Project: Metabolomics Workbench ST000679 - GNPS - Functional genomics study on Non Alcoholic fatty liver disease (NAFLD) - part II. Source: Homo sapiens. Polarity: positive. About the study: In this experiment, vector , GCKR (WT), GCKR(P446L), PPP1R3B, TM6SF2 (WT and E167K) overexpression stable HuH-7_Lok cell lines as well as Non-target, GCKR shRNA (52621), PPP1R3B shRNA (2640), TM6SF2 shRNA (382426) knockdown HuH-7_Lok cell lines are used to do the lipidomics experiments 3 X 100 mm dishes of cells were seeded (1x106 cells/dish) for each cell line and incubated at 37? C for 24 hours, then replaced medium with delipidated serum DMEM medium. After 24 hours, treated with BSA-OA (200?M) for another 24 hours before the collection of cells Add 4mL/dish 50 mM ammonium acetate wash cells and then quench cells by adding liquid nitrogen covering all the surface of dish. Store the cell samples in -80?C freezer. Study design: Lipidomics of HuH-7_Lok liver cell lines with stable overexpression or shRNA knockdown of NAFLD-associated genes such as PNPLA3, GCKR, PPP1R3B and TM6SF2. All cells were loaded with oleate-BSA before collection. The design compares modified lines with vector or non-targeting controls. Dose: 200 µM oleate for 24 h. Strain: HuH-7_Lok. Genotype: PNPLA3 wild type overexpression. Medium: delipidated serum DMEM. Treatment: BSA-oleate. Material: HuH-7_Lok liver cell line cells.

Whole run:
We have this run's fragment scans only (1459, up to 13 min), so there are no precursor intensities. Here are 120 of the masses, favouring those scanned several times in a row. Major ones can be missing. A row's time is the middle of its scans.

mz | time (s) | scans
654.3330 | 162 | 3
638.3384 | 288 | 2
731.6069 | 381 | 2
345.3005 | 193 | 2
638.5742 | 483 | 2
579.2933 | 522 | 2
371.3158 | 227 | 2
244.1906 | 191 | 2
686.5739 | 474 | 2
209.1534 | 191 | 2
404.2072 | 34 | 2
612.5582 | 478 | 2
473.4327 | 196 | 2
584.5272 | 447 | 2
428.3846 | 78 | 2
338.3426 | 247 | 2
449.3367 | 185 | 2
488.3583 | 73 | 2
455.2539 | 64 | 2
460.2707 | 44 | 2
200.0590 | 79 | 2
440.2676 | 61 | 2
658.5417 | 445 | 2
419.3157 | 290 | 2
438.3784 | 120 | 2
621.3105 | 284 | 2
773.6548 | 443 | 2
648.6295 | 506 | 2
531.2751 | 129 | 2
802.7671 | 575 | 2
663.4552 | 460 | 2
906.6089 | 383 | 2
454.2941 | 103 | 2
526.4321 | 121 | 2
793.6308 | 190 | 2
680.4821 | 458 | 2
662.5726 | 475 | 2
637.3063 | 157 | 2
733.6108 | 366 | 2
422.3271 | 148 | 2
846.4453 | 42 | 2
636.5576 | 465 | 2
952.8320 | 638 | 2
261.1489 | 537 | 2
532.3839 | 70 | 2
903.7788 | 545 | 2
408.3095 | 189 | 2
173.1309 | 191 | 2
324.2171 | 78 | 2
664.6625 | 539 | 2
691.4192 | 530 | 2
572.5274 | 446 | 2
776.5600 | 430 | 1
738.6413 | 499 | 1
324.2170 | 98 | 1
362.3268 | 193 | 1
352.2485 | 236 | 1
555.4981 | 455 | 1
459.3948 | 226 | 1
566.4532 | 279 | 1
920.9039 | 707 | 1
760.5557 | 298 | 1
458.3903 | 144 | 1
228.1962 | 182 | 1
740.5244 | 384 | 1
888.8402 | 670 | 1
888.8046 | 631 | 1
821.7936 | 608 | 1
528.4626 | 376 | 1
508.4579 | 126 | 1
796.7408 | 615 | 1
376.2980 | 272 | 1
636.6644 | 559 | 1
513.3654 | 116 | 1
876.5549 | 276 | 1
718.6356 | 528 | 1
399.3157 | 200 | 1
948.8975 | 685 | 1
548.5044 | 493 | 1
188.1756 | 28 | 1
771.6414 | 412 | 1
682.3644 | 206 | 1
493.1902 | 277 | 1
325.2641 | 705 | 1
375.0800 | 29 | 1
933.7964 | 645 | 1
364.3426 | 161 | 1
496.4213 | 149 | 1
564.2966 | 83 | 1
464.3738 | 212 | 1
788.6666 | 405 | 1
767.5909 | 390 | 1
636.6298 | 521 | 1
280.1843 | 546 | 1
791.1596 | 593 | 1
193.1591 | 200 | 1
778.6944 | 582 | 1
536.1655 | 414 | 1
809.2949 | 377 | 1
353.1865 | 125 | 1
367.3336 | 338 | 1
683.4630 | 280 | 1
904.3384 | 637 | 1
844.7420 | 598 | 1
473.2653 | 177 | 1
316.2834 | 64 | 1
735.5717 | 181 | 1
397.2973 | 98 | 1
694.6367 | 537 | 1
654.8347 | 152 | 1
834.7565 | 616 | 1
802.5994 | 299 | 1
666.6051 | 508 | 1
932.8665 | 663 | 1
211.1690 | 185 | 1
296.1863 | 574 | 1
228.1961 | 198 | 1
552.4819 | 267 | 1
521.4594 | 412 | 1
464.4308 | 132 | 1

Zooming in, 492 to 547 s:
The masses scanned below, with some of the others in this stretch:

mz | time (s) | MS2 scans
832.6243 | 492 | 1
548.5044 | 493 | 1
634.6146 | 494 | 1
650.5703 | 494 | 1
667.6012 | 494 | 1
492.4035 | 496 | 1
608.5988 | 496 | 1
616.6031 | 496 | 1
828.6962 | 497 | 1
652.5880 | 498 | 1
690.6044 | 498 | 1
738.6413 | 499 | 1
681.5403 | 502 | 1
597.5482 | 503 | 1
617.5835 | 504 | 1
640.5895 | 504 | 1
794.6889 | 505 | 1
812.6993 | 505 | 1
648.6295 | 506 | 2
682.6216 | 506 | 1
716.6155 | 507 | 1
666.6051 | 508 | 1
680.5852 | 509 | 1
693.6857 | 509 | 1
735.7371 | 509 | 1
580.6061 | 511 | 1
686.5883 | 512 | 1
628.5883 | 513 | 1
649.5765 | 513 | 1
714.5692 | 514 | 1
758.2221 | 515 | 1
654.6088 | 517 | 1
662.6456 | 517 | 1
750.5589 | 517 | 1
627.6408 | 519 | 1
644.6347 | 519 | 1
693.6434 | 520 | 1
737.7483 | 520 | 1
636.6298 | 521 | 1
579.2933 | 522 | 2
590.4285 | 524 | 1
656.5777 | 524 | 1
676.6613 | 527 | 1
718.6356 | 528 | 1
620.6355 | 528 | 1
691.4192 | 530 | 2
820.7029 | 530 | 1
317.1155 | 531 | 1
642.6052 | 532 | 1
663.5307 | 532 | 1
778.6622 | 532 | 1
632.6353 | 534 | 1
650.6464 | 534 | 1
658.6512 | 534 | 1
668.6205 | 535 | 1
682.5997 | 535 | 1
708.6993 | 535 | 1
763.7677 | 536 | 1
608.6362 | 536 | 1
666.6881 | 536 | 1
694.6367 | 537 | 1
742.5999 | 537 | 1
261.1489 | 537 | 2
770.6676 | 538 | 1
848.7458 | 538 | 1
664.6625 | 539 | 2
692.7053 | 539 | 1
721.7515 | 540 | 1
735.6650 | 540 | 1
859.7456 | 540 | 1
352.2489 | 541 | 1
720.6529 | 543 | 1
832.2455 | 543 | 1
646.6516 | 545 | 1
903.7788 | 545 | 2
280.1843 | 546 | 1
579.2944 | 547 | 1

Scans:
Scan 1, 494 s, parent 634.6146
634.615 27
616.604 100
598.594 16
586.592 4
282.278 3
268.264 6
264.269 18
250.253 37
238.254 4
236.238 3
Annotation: Ion C41H80NO3+, likely [M+H]+ of C41H79NO3; structure open. Likely class: Sphingolipids.
Annotated peaks:
- 250.253: C17H32N+
- 264.269: C18H34N+
- 268.264: C17H34NO+
- 586.592: C40H76NO+ (CH4O2 lost)
- 598.594: C41H76NO+ (2 H2O lost)
- 616.604: C41H78NO2+ (H2O lost)
- 634.615: C41H80NO3+ precursor

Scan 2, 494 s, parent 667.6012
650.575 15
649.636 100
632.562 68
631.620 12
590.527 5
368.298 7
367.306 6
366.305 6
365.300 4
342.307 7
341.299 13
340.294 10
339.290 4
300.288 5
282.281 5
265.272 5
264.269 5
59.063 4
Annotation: Composition C40H79N2O5+; not identified further. This ion alone may not settle the call.

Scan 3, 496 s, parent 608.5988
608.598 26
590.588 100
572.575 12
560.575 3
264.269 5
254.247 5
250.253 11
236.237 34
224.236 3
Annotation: Tentatively the lipid Cer 39:1;O2 (C39H77NO3, [M+H]+).
Annotated peaks:
- 236.237: C16H30N+
- 250.253: C17H32N+
- 254.247: C16H32NO+
- 264.269: C18H34N+
- 572.575: C39H74NO+ (2 H2O lost)
- 590.588: C39H76NO2+ (H2O lost)
- 608.598: C39H78NO3+ precursor

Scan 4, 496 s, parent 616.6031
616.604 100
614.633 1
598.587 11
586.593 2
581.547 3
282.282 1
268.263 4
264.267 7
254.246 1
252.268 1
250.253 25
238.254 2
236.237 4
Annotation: Appears at about the same time as scan 1, and the two masses fit one molecule, C41H79NO3, as [M+H]+ there and [M+H-H2O]+ here. Tentatively the lipid Cer 41:2;O2 (C41H79NO3, [M+H-H2O]+).
Annotated peaks:
- 236.237: C16H30N+
- 238.254: C16H32N+
- 250.253: C17H32N+
- 264.267: C18H34N+
- 268.263: C17H34NO+
- 586.593: C40H76NO+ (CH2O lost)
- 616.604: C41H78NO2+ precursor

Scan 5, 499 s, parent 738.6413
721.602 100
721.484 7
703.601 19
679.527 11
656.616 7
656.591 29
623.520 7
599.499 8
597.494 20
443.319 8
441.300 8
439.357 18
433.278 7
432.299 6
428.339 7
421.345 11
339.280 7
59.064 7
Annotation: Best ion formula, uncertain: C48H84NO4+.

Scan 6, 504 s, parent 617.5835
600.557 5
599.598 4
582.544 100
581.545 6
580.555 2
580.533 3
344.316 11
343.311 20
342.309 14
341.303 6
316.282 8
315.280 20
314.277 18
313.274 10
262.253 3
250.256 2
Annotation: Neutral losses: H2O + NH3 to 582.544. Formula candidates: C36H77N2O5+, score 0.58. Under C36H77N2O5+: peaks explained: 600.557 C36H74NO5+, 582.544 C36H72NO4+, 344.316 C20H42NO3+, 315.280 C21H35N2+, 313.274 C19H37O3+. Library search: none.

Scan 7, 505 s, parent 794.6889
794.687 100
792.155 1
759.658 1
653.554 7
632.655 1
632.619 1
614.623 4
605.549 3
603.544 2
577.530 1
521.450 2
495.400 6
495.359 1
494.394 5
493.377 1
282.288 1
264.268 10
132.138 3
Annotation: Likely the lipid HexCer 42:1;O2 (C48H93NO8, [M+H-H2O]+).
Annotated peaks:
- 132.138: C7H18NO+
- 264.268: C18H34N+
- 494.394: C30H54O5+•
- 605.549: C39H73O4+ (C9H19NO3 lost)
- 614.623: C42H80NO+ (C6H12O6 lost)
- 794.687: C48H92NO7+ precursor

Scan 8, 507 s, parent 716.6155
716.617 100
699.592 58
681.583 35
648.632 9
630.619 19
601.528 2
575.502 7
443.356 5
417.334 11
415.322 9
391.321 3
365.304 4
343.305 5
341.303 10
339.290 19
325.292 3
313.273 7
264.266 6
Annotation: Composition C45H82NO5+; not identified further. Likely class: Glycerolipids.
Annotated peaks:
- 313.273: C19H37O3+
- 339.290: C21H39O3+
- 365.304: C23H41O3+
- 391.321: C25H43O3+
- 415.322: C27H43O3+
- 575.502: C37H67O4+ (C8H15NO lost)
- 630.619: C42H80NO2+ (C3H2O3 lost)
- 681.583: C45H77O4+ (H2O + NH3 lost)
- 699.592: C45H79O5+ (NH3 lost)
- 716.617: C45H82NO5+ precursor

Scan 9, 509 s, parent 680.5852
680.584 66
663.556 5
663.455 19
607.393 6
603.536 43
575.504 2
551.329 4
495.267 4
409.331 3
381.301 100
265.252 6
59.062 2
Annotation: Best ion formula, uncertain: C41H78NO6+.
Annotated peaks:
- 265.252: C18H33O+
- 381.301: C23H41O4+
- 603.536: C39H71O4+ (C2H7NO2 lost)
- 663.556: C41H75O6+ (NH3 lost)
- 680.584: C41H78NO6+ precursor

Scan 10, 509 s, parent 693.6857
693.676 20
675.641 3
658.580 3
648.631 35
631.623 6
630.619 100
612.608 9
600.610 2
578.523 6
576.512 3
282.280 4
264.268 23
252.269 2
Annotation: Reads as inorganic or metal-containing ion.

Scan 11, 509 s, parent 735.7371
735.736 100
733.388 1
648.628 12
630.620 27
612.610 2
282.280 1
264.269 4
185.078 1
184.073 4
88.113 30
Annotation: Small ions: 88.113 C5H14N+. Formula candidates: C47H95N2O3+, score 0.19. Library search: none.

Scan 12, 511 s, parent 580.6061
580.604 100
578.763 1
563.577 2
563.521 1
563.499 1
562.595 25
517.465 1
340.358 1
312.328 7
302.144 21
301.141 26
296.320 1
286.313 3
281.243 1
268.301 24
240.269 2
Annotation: Best ion formula, uncertain: C38H78NO2+. This scan alone may not settle the call.

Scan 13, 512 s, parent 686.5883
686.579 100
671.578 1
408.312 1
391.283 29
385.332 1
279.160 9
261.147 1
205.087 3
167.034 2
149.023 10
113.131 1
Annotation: Formula candidates: C40H81NO5P+, score 0.18. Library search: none.

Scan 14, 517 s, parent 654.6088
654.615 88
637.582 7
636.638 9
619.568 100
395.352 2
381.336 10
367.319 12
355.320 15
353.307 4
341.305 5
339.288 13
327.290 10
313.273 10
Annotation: Neutral losses: H2O + NH3 to 619.568. Formula: undetermined. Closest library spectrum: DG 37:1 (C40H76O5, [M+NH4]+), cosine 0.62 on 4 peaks; too weak to name it.

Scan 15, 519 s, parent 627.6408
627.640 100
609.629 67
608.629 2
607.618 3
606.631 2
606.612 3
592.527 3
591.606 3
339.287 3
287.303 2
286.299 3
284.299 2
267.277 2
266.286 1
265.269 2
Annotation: Neutral losses: H2O to 609.629. Formula candidates: C39H83N2O3+, score 0.88. If right, neutral C39H82N2O3, [M+H]+. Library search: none.

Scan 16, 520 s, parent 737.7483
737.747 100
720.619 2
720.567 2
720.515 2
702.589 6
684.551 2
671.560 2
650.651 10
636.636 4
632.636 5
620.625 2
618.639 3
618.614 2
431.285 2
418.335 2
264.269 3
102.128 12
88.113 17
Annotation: Small ions: 102.128 C6H16N+, 88.113 C5H14N+. Formula: undetermined. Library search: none.

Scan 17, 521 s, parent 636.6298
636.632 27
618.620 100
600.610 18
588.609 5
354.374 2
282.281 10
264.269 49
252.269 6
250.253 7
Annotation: The fragments point to ceramide: Cer 18:1;O2/23:0, C41H81NO3, [M+H]+.
Annotated peaks:
- 250.253: C17H32N+
- 252.269: C17H34N+
- 264.269: C18H34N+
- 282.281: C18H36NO+
- 588.609: C40H78NO+ (CH4O2 lost)
- 600.610: C41H78NO+ (2 H2O lost)
- 618.620: C41H80NO2+ (H2O lost)
- 636.632: C41H82NO3+ precursor

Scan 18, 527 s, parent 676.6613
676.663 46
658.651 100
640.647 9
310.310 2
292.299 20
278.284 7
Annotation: Tentatively the lipid Cer 44:2;O2 (C44H85NO3, [M+H]+).
Annotated peaks:
- 278.284: C19H36N+
- 292.299: C20H38N+
- 658.651: C44H84NO2+ (H2O lost)
- 676.663: C44H86NO3+ precursor

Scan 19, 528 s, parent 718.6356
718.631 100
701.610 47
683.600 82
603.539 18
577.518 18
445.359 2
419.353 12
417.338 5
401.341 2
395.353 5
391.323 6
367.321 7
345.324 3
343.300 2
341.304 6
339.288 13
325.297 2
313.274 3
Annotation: Composition C45H84NO5+; not identified further.
Annotated peaks:
- 339.288: C21H39O3+
- 341.304: C21H41O3+
- 367.321: C23H43O3+
- 395.353: C25H47O3+
- 417.338: C27H45O3+
- 419.353: C27H47O3+
- 577.518: C37H69O4+ (C8H15NO lost)
- 603.539: C42H69NO+•
- 683.600: C45H79O4+ (H2O + NH3 lost)
- 701.610: C45H81O5+ (NH3 lost)
- 718.631: C45H84NO5+ precursor

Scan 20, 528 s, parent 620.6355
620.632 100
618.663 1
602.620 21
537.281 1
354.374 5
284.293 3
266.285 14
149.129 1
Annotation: Composition C41H82NO2+; not identified further. Likely class: Sphingolipids.
Annotated peaks:
- 266.285: C18H36N+
- 354.374: C23H48NO+
- 602.620: C41H80NO+ (H2O lost)
- 620.632: C41H82NO2+ precursor

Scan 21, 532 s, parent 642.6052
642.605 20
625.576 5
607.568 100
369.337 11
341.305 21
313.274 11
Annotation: diacylglycerol; DG 36:0; C39H76O5; [M+NH4]+.
Annotated peaks:
- 313.274: C19H37O3+
- 341.305: C21H41O3+
- 369.337: C23H45O3+
- 607.568: C39H75O4+ (H2O + NH3 lost)
- 625.576: C39H77O5+ (NH3 lost)
- 642.605: C39H80NO5+ precursor

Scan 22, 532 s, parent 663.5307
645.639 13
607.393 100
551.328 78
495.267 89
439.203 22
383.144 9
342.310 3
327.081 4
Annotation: Best ion formula, uncertain: C39H76KO5+. This ion alone may not settle the call.

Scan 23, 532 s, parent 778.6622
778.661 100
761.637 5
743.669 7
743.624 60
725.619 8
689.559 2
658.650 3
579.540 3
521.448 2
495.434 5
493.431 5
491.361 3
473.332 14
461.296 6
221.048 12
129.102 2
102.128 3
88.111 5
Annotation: Neutral losses: H2O + NH3 to 743.624. Small ions: 102.128 C6H16N+, 88.111 C5H14N+. Formula: undetermined. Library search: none.

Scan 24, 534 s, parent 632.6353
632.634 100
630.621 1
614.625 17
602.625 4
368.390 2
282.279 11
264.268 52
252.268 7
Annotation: Composition C42H82NO2+; not identified further. Likely class: Sphingolipids.
Annotated peaks:
- 252.268: C17H34N+
- 264.268: C18H34N+
- 282.279: C18H36NO+
- 368.390: C24H50NO+
- 602.625: C41H80NO+ (CH2O lost)
- 614.625: C42H80NO+ (H2O lost)
- 632.634: C42H82NO2+ precursor

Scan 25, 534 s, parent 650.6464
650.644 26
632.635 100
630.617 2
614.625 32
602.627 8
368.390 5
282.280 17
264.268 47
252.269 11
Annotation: Lipid: Cer 18:1;O2/24:0 (C42H83NO3, [M+H]+). Double-bond positions are not determined.
Annotated peaks:
- 252.269: C17H34N+
- 264.268: C18H34N+
- 282.280: C18H36NO+
- 368.390: C24H50NO+
- 602.627: C41H80NO+ (CH4O2 lost)
- 614.625: C42H80NO+ (2 H2O lost)
- 632.635: C42H82NO2+ (H2O lost)
- 650.644: C42H84NO3+ precursor

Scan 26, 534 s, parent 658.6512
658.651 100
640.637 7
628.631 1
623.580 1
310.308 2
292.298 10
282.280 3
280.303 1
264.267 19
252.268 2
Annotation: Composition C44H84NO2+; not identified further.
Annotated peaks:
- 252.268: C17H34N+
- 264.267: C18H34N+
- 282.280: C18H36NO+
- 292.298: C20H38N+
- 640.637: C44H82NO+ (H2O lost)
- 658.651: C44H84NO2+ precursor

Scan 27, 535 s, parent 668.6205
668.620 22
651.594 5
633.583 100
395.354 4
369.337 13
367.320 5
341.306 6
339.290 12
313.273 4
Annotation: Ion C41H82NO5+, likely [M+NH4]+ of C41H78O5; structure open. Likely class: Glycerolipids.
Annotated peaks:
- 339.290: C21H39O3+
- 341.306: C21H41O3+
- 367.320: C23H43O3+
- 369.337: C23H45O3+
- 633.583: C41H77O4+ (H2O + NH3 lost)
- 651.594: C41H79O5+ (NH3 lost)
- 668.620: C41H82NO5+ precursor

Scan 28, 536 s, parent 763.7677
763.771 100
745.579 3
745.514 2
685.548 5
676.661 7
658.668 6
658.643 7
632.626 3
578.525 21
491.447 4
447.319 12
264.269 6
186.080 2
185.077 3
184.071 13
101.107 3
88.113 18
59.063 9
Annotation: Small ions: 101.107 C5H13N2+, 88.113 C5H14N+. Formula: undetermined. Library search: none.

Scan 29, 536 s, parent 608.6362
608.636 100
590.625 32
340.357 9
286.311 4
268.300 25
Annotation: Ion C40H82NO2+, likely [M+H]+ of C40H81NO2; structure open. Likely class: Fatty Acyls.
Annotated peaks:
- 268.300: C18H38N+
- 286.311: C18H40NO+
- 340.357: C22H46NO+
- 590.625: C40H80NO+ (H2O lost)
- 608.636: C40H82NO2+ precursor

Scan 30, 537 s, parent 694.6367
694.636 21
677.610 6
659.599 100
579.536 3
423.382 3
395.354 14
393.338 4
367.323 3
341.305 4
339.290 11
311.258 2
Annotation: Ion C43H84NO5+, likely [M+NH4]+ of C43H80O5; structure open. Likely class: Glycerolipids.
Annotated peaks:
- 339.290: C21H39O3+
- 341.305: C21H41O3+
- 393.338: C25H45O3+
- 395.354: C25H47O3+
- 659.599: C43H79O4+ (H2O + NH3 lost)
- 677.610: C43H81O5+ (NH3 lost)
- 694.636: C43H84NO5+ precursor

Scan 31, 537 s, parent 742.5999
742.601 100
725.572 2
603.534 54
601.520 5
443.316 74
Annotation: Ion C46H80NO6+, likely [M+NH4]+ of C46H76O6; structure open.
Structure candidates for C46H76O6 [M+NH4]+, most likely first:
- 1,3-bis[[(Z)-octadec-9-enoyl]oxy]propan-2-yl benzoate, CCCCCCCCC=CCCCCCCCC(=O)OCC(COC(=O)CCCCCCCC=CCCCCCCCC)OC(=O)c1ccccc1 (0.14)
- CCCCCCCCC=CCCCCCCCC(=O)OCC(COC(=O)c1ccccc1)OC(=O)CCCCCCCC=CCCCCCCCC (in silico) (0.13)
- CCCCCCCCC=CCCCCCCCC(=O)OCC(COc1ccc(C=O)cc1)OC(=O)CCCCCCCC=CCCCCCCCC (0.05)
- something else (0.68)
Annotated peaks:
- 443.316: C28H43O4+
- 601.520: C39H69O4+ (C7H11NO2 lost)
- 603.534: C39H71O4+ (C7H9NO2 lost)
- 742.601: C46H80NO6+ precursor

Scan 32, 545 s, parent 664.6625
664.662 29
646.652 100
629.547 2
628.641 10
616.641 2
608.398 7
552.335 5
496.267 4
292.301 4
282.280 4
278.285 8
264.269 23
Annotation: Ion C43H86NO3+, likely [M+H]+ of C43H85NO3; structure open. Likely class: Sphingolipids.
Annotated peaks:
- 264.269: C18H34N+
- 278.285: C19H36N+
- 628.641: C43H82NO+ (2 H2O lost)
- 646.652: C43H84NO2+ (H2O lost)
- 664.662: C43H86NO3+ precursor

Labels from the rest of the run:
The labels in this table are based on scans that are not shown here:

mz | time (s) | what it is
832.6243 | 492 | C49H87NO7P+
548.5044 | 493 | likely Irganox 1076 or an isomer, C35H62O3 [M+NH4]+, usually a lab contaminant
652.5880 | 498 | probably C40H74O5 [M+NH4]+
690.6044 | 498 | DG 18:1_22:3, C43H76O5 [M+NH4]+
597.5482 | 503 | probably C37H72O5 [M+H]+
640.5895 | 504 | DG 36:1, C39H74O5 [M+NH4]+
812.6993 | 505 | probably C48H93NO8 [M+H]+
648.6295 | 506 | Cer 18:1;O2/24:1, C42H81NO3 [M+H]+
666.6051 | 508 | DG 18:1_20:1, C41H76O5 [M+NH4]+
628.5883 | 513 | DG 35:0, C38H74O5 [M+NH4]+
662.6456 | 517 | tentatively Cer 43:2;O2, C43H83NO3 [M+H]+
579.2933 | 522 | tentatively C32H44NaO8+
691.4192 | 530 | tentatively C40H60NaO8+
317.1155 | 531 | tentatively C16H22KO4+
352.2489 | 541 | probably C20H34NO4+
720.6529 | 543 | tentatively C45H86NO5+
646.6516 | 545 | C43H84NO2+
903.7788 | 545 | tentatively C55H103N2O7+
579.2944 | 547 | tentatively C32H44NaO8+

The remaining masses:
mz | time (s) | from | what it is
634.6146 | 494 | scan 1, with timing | probably [M+H]+ of the molecule that gives 616.6031 (tentatively Cer 41:2;O2)
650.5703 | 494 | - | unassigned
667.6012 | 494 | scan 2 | probably C40H79N2O5+
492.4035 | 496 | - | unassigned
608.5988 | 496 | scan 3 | tentatively Cer 39:1;O2, C39H77NO3 [M+H]+
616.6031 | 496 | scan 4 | tentatively Cer 41:2;O2, C41H79NO3 [M+H-H2O]+
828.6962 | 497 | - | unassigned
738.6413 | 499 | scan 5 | tentatively C48H84NO4+
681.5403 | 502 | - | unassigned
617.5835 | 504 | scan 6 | unassigned
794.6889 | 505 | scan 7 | likely HexCer 42:1;O2, C48H93NO8 [M+H-H2O]+
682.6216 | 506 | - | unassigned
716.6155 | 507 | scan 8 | C45H82NO5+
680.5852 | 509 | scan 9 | tentatively C41H78NO6+
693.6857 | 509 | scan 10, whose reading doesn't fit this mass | unassigned
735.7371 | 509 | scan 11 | unassigned
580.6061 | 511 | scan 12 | tentatively C38H78NO2+
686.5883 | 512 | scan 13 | unassigned
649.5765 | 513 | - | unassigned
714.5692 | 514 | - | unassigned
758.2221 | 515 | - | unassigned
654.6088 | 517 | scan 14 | unassigned
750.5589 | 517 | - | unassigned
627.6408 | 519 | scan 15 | unassigned
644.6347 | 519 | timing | probably [M+H-H2O]+ of the molecule that gives 662.6456 (tentatively Cer 43:2;O2)
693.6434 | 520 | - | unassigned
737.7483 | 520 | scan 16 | unassigned
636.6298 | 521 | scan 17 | Cer 18:1;O2/23:0, C41H81NO3 [M+H]+
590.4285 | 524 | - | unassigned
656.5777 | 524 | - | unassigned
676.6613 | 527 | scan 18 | tentatively Cer 44:2;O2, C44H85NO3 [M+H]+
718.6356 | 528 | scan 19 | C45H84NO5+
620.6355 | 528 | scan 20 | C41H82NO2+
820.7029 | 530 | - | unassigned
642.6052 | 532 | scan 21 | DG 36:0, C39H76O5 [M+NH4]+
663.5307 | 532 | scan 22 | tentatively C39H76KO5+
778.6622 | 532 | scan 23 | unassigned
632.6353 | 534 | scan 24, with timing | probably [M+H-H2O]+ of the molecule that gives 650.6464 (Cer 18:1;O2/24:0)
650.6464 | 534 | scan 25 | Cer 18:1;O2/24:0, C42H83NO3 [M+H]+
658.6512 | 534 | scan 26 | C44H84NO2+
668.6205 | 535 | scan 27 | probably C41H78O5 [M+NH4]+
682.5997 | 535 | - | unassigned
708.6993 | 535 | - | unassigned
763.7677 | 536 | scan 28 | unassigned
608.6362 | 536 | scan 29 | probably C40H81NO2 [M+H]+
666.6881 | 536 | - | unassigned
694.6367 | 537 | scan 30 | probably C43H80O5 [M+NH4]+
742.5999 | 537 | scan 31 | probably C46H76O6 [M+NH4]+
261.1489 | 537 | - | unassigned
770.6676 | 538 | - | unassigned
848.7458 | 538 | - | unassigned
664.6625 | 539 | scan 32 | probably C43H85NO3 [M+H]+
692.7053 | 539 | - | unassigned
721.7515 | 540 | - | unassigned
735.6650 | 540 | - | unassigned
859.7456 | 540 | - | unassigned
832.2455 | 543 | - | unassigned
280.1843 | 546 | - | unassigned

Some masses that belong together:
- At 496 s, 2 masses probably come from one molecule, tentatively Cer 41:2;O2 (C41H79NO3): 616.6031 [M+H-H2O]+ and 634.6146 [M+H]+.
- At 517 s, 2 masses probably come from one molecule, tentatively Cer 43:2;O2 (C43H83NO3): 662.6456 [M+H]+ and 644.6347 [M+H-H2O]+.
- At 534 s, 2 masses probably come from one molecule, Cer 18:1;O2/24:0 (C42H83NO3): 650.6464 [M+H]+ and 632.6353 [M+H-H2O]+.